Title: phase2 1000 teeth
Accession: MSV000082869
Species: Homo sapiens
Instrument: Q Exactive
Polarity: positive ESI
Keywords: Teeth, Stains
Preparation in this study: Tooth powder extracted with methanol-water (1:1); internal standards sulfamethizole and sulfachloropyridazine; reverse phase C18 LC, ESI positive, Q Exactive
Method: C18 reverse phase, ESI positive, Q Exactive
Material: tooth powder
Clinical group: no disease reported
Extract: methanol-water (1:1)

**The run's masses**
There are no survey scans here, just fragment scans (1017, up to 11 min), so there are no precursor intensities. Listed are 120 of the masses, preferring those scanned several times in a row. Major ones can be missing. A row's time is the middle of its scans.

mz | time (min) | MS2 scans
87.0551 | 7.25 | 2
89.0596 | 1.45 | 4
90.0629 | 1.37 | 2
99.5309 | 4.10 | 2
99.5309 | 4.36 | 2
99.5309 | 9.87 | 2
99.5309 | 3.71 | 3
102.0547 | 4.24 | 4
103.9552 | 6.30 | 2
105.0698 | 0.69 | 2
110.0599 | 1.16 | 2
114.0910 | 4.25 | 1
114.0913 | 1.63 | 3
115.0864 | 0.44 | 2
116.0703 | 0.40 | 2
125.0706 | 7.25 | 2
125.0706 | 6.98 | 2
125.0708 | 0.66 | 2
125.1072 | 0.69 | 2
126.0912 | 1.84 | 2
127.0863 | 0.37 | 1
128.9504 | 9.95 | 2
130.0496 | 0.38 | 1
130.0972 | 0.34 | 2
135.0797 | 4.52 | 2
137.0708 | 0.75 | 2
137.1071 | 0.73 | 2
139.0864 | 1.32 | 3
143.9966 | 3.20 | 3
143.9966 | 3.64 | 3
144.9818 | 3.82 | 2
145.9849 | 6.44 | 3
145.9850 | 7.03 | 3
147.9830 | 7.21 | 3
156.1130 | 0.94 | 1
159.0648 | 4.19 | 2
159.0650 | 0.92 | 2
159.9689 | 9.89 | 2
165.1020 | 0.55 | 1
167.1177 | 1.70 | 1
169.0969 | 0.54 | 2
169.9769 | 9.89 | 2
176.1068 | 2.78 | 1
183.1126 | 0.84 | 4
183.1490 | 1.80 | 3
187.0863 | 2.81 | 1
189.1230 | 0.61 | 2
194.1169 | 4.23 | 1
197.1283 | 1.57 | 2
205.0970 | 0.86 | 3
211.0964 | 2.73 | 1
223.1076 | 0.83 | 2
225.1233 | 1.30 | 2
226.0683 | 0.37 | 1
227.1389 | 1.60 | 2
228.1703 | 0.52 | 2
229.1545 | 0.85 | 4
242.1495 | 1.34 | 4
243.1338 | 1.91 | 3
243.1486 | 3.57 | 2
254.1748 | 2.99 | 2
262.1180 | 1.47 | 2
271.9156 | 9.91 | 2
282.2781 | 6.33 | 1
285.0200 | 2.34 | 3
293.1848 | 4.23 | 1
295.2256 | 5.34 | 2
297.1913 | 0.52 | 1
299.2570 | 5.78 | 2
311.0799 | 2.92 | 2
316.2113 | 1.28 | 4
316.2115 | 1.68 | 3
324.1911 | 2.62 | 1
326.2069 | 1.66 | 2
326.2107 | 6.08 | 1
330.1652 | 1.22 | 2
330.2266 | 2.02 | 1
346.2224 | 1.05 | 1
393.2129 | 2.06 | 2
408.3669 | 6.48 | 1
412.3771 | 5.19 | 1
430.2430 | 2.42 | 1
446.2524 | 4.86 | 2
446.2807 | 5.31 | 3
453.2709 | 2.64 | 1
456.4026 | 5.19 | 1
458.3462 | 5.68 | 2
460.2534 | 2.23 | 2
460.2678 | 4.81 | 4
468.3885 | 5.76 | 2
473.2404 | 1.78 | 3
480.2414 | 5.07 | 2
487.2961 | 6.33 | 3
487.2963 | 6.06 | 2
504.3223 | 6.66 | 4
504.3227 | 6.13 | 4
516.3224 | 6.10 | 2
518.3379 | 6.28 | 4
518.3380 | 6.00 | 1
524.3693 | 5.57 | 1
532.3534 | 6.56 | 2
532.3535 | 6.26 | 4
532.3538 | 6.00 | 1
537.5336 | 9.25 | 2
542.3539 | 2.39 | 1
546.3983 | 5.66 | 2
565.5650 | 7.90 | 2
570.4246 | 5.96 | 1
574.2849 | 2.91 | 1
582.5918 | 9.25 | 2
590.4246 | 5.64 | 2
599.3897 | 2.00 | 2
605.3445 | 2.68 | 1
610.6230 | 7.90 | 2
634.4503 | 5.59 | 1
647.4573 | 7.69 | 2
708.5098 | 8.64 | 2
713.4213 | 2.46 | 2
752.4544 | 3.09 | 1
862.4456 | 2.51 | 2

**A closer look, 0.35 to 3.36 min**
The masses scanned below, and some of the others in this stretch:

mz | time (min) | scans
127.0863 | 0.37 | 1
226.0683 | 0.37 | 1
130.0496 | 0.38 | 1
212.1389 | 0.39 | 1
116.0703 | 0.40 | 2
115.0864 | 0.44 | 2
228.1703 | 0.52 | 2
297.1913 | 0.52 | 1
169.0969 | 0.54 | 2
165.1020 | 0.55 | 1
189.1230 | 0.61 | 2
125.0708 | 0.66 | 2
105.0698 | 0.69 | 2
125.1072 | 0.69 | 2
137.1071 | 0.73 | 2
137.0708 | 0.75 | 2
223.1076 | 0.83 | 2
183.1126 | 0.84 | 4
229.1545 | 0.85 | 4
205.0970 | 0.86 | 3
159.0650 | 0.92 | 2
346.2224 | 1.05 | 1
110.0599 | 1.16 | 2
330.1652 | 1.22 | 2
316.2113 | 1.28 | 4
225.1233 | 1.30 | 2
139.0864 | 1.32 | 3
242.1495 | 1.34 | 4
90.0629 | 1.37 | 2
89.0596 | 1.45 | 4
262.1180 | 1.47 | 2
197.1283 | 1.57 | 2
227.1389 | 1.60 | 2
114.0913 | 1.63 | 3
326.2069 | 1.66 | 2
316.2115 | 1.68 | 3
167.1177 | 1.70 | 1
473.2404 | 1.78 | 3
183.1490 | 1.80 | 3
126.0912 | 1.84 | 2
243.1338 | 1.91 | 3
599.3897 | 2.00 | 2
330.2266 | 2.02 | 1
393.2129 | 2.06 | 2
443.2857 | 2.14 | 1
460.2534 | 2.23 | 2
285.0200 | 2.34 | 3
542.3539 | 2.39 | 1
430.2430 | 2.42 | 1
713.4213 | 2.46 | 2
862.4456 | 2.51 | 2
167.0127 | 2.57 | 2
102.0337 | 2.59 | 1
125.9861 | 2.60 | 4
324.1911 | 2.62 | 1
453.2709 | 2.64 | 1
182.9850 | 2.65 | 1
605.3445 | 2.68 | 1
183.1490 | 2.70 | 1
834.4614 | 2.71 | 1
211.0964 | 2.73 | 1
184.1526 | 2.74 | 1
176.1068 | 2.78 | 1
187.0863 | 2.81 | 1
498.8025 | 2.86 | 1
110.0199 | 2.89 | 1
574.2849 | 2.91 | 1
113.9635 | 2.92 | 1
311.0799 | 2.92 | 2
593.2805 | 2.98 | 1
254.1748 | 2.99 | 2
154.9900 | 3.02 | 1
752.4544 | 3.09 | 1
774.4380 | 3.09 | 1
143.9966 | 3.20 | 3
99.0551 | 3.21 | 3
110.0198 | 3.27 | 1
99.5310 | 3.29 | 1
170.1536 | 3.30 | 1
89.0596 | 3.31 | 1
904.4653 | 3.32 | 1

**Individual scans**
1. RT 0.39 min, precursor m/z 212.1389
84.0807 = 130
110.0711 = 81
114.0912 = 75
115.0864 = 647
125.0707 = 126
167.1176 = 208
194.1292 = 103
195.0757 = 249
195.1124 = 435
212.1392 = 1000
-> Ion formula C10H18N3O2+; adduct and structure open. Estimated probability 0.99.
Peaks:
212.1392 C10H18N3O2+ (precursor)
195.1124 C10H15N2O2+ (NH3 lost)
194.1292 C10H16N3O+ (H2O lost)
167.1176 C9H15N2O+ (CH3NO lost)
125.0707 C6H9N2O+ (C4H9NO lost)
115.0864 C5H11N2O+ (C5H7NO lost)
114.0912 C6H12NO+ (C4H6N2O lost)
110.0711 C5H8N3+ (C5H10O2 lost)
84.0807 C5H10N+ (C5H8N2O2 lost)

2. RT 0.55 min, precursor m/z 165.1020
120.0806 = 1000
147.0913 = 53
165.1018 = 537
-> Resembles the [M+H]+ spectrum of Phenylalanine (NC(Cc1ccccc1)C(=O)O, m/z 166.0863); the precursor differs by +HN -O. Likely C9H12N2O, observed as [M+H]+. The formula is firmer than the structure.
Peaks:
165.1018 C9H13N2O+ (precursor)
147.0913 C9H11N2+ (H2O lost)
120.0806 C8H10N+ (CH3NO lost)

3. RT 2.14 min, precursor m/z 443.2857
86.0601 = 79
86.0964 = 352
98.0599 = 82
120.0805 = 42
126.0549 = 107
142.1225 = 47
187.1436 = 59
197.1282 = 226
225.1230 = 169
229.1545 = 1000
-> Ion C21H39N4O6+, likely [M+H]+ of C21H38N4O6; structure open. Estimated probability 0.94.
Peaks:
229.1545 C11H21N2O3+
225.1230 C11H17N2O3+
197.1282 C10H17N2O2+
187.1436 C9H19N2O2+
142.1225 C8H16NO+
126.0549 C6H8NO2+
120.0805 C8H10N+
98.0599 C5H8NO+
86.0964 C5H12N+
86.0601 C4H8NO+

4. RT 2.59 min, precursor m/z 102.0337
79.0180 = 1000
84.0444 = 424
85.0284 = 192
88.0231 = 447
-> No confident match or formula.

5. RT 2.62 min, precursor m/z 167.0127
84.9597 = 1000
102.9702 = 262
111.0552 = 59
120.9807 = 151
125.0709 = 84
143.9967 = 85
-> Reads as inorganic or metal-containing ion. Estimated probability 0.80.

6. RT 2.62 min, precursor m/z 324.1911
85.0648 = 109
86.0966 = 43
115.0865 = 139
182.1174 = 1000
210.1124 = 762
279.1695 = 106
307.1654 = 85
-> Ion C16H26N3O4+, likely [M+H]+ of C16H25N3O4; structure open. Estimated probability 0.94.
Peaks:
307.1654 C16H23N2O4+ (NH3 lost)
279.1695 C15H23N2O3+ (CH3NO lost)
210.1124 C11H16NO3+ (C5H10N2O lost)
182.1174 C10H16NO2+ (C6H10N2O2 lost)
115.0865 C5H11N2O+
86.0966 C5H12N+
85.0648 C5H9O+

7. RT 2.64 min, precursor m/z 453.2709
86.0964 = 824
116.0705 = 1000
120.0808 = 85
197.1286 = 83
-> Ion formula C22H37N4O6+; adduct and structure open. Estimated probability 0.99.
Peaks:
197.1286 C10H17N2O2+
120.0808 C8H10N+
116.0705 C5H10NO2+
86.0964 C5H12N+

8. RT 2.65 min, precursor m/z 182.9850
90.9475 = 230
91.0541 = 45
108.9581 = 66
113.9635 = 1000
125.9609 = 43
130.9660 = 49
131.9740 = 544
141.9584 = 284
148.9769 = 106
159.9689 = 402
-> Reads as inorganic or metal-containing ion. Estimated probability 0.80.

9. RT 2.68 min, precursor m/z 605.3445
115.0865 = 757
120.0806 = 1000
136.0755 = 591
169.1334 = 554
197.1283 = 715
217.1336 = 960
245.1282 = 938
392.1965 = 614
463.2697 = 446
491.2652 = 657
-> Tentative composition C33H45N6O5+. Estimated probability 0.63.
Peaks:
491.2652 C28H35N4O4+ (C5H10N2O lost)
463.2697 C27H35N4O3+ (C6H10N2O2 lost)
392.1965 C23H26N3O3+
245.1282 C14H17N2O2+
217.1336 C13H17N2O+
197.1283 C10H17N2O2+
169.1334 C9H17N2O+
136.0755 C8H10NO+
120.0806 C8H10N+
115.0865 C5H11N2O+

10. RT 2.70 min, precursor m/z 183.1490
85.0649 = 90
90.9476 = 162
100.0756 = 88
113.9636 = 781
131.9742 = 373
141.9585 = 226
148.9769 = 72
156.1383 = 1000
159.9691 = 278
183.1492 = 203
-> Ion formula C10H19N2O+; adduct and structure open. A better scan would help confirm this. Much of the strong signal is not assigned to this ion.

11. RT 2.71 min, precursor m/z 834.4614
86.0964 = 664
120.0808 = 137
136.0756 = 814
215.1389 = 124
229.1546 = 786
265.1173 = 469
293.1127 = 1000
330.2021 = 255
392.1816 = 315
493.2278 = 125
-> Low-mass fragments fit 136.0756 C8H10NO+, 120.0808 C8H10N+, 86.0964 C5H12N+.

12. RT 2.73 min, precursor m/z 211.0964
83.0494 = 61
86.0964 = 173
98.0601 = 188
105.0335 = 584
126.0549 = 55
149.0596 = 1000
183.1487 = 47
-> Low-mass fragments fit 83.0494 C5H7O+.

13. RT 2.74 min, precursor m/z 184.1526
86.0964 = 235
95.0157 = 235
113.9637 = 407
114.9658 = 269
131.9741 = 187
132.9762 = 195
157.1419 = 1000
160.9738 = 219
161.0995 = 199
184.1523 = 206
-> Tentative composition C10H19N2O+. What was isolated is the M+1 isotope of that ion.

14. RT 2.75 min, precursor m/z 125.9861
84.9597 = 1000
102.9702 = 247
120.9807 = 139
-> Likely calcium adduct ion: CaC3H4NO2+. Estimated probability 0.65.

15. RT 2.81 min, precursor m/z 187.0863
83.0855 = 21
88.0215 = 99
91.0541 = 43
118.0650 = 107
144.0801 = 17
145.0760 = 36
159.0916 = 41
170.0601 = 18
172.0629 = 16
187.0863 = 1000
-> Tentative composition C11H11N2O+. Estimated probability 0.82.
Ranked candidates for C11H10N2O [M+H]+:
4-benzylidene-2-methyl-1H-imidazol-5-one, CC1=NC(=Cc2ccccc2)C(=O)N1, p=0.11
none of these, p=0.89
Peaks:
187.0863 C11H11N2O+ (precursor)
172.0629 C10H8N2O+•
170.0601 C11H8NO+ (NH3 lost)
159.0916 C10H11N2+ (CO lost)
145.0760 C9H9N2+ (C2H2O lost)
144.0801 C10H10N+ (HNCO lost)
118.0650 C8H8N+ (C3H3NO lost)
91.0541 C7H7+ (C4H4N2O lost)

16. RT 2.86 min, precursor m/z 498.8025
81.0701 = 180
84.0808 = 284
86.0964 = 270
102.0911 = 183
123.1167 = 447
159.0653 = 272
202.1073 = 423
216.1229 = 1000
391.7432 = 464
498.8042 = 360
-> Low-mass fragments fit 123.1167 C9H15+, 102.0911 C5H12NO+, 86.0964 C5H12N+, 84.0808 C5H10N+, 81.0701 C6H9+.

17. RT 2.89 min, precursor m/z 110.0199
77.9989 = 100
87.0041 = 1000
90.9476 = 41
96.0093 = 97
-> Reads as inorganic or metal-containing ion. A better scan would help confirm this. Estimated probability 0.90.

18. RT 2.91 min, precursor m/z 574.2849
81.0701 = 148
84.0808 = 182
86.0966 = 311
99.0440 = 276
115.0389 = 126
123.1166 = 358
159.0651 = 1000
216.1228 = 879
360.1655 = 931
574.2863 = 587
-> Tentative composition C27H44NO12+. Estimated probability 0.78.
Peaks:
574.2863 C27H44NO12+ (precursor)
360.1655 C16H26NO8+
216.1228 C10H18NO4+
159.0651 C7H11O4+
123.1166 C9H15+
115.0389 C5H7O3+
99.0440 C5H7O2+
86.0966 C5H12N+
84.0808 C5H10N+
81.0701 C6H9+

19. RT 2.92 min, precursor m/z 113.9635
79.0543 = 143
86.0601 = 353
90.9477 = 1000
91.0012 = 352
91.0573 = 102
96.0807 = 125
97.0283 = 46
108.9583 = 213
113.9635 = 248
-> Not annotated.

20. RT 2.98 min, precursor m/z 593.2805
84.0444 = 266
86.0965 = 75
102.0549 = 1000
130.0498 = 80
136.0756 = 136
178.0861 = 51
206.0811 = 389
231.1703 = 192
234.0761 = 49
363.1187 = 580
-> Low-mass fragments fit 136.0756 C8H10NO+, 130.0498 C5H8NO3+, 102.0549 C4H8NO2+, 86.0965 C5H12N+, 84.0444 C4H6NO+. Tentative formulas, best first: C28H41N4O10+, score 0.09.

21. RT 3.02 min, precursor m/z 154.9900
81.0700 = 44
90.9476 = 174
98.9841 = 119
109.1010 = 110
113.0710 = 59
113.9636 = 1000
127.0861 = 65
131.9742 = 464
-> Reads as inorganic or metal-containing ion. Estimated probability 0.80.

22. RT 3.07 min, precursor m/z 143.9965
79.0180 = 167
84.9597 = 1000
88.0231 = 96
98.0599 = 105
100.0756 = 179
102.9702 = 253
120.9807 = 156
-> Likely calcium adduct ion: CaC3H6NO3+. Estimated probability 0.58.

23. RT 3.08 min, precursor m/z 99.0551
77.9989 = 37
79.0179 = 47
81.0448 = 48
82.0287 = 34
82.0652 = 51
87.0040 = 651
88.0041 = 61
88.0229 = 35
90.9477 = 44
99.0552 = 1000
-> Tentative composition C4H7N2O+.

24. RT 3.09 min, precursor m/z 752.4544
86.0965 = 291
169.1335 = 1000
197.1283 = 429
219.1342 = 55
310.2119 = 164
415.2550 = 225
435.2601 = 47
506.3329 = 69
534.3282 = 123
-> Low-mass fragments fit 169.1335 C9H17N2O+, 86.0965 C5H12N+.

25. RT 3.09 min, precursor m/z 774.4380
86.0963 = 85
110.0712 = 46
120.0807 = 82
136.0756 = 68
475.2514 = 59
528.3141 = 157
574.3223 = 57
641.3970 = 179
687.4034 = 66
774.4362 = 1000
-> Low-mass fragments fit 136.0756 C8H10NO+, 120.0807 C8H10N+, 110.0712 C5H8N3+, 86.0963 C5H12N+.

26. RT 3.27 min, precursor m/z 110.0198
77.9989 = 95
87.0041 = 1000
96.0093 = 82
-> Reads as inorganic or metal-containing ion. A better scan would help confirm this. Estimated probability 0.90.

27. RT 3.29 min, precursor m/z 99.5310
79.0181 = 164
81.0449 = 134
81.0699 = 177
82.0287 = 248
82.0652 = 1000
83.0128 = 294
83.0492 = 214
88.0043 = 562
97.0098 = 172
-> No confident match or formula.

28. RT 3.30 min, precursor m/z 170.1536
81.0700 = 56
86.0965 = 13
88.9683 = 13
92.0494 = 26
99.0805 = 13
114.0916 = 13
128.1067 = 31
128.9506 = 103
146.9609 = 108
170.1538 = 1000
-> Ion formula C10H20NO+; adduct and structure open. A better scan would help confirm this.

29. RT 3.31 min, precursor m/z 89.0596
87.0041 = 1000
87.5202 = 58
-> Tentative composition C4H9O2+. Possibly formed in the source.

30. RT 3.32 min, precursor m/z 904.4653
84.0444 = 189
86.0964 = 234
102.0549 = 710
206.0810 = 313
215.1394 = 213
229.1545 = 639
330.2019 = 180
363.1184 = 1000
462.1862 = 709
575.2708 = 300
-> Low-mass fragments fit 102.0549 C4H8NO2+, 86.0964 C5H12N+, 84.0444 C4H6NO+.

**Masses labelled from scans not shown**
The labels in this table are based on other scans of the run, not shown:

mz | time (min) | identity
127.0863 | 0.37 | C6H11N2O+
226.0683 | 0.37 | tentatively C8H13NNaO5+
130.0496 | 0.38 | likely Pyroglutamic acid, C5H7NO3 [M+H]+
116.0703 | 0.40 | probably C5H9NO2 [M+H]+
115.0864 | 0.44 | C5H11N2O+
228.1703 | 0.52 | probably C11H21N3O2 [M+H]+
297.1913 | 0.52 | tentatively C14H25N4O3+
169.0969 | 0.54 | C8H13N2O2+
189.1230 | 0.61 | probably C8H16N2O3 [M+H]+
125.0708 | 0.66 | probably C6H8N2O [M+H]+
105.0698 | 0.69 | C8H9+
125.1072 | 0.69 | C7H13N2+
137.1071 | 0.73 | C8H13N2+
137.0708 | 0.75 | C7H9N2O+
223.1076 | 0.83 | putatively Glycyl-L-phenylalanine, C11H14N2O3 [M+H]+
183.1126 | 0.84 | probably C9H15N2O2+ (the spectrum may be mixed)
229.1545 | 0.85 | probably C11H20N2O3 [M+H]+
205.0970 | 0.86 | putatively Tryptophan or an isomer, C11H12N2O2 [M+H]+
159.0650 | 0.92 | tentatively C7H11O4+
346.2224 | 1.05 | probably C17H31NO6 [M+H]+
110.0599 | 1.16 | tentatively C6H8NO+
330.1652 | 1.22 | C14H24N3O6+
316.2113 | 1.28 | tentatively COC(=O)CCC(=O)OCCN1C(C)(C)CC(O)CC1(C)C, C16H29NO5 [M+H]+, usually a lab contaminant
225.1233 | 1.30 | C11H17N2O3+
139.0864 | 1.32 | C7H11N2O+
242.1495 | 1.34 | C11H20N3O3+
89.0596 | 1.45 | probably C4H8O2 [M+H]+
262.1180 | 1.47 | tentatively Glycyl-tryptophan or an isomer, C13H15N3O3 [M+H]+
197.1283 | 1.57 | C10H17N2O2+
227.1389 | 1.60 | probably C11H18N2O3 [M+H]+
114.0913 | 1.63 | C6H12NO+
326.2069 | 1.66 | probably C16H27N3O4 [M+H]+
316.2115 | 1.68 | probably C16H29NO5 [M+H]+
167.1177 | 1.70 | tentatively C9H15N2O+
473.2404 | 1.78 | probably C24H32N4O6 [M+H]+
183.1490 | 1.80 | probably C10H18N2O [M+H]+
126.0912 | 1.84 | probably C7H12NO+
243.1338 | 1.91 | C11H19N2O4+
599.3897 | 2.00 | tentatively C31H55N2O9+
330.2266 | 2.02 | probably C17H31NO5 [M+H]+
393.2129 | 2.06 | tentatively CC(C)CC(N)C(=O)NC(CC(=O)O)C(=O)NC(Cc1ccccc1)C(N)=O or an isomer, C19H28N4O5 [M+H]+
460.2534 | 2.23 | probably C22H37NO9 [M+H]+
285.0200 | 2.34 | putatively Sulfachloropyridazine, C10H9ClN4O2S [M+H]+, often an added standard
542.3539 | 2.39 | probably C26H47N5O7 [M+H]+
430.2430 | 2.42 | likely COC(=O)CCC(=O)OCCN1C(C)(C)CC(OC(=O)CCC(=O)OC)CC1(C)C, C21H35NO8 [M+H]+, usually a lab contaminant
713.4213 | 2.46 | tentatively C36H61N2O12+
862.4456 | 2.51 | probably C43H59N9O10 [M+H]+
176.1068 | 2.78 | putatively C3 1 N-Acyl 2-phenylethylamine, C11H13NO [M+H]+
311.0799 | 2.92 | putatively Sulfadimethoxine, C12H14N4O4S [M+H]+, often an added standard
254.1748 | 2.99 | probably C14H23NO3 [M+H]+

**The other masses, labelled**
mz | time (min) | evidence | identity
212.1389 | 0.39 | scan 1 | C10H18N3O2+
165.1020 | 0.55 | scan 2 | probably C9H12N2O [M+H]+
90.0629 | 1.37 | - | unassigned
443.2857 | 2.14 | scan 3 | probably C21H38N4O6 [M+H]+
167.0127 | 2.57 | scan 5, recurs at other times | probably an inorganic or metal-containing ion (perhaps background, or a peak's tail)
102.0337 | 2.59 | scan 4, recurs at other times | unassigned (perhaps background, or a peak's tail)
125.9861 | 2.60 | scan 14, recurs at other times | probably a calcium adduct ion (perhaps background, or a peak's tail)
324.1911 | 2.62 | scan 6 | probably C16H25N3O4 [M+H]+
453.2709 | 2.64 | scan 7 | C22H37N4O6+
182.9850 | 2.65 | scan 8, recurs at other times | probably an inorganic or metal-containing ion (perhaps background, or a peak's tail)
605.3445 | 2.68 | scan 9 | tentatively C33H45N6O5+
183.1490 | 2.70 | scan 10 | probably C10H19N2O+ (the spectrum may be mixed)
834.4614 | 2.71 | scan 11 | unassigned
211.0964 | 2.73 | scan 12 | unassigned
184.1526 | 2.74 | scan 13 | perhaps an isotope peak of C10H19N2O+
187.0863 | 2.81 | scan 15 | tentatively C11H11N2O+
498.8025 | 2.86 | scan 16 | unassigned
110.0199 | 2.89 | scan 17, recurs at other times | probably an inorganic or metal-containing ion (perhaps background, or a peak's tail)
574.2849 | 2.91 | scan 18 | tentatively C27H44NO12+
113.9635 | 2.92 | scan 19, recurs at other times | unassigned (perhaps background, or a peak's tail)
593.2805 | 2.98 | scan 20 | unassigned
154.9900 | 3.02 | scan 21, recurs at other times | probably an inorganic or metal-containing ion (perhaps background, or a peak's tail)
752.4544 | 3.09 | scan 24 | unassigned
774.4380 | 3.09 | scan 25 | unassigned
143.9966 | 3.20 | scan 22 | probably a calcium adduct ion
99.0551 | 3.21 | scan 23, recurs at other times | tentatively C4H7N2O+ (perhaps background, or a peak's tail)
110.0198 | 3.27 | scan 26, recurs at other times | probably an inorganic or metal-containing ion (perhaps background, or a peak's tail)
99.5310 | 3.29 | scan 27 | unassigned
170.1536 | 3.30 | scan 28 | probably C10H20NO+
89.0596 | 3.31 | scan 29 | tentatively C4H9O2+
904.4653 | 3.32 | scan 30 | unassigned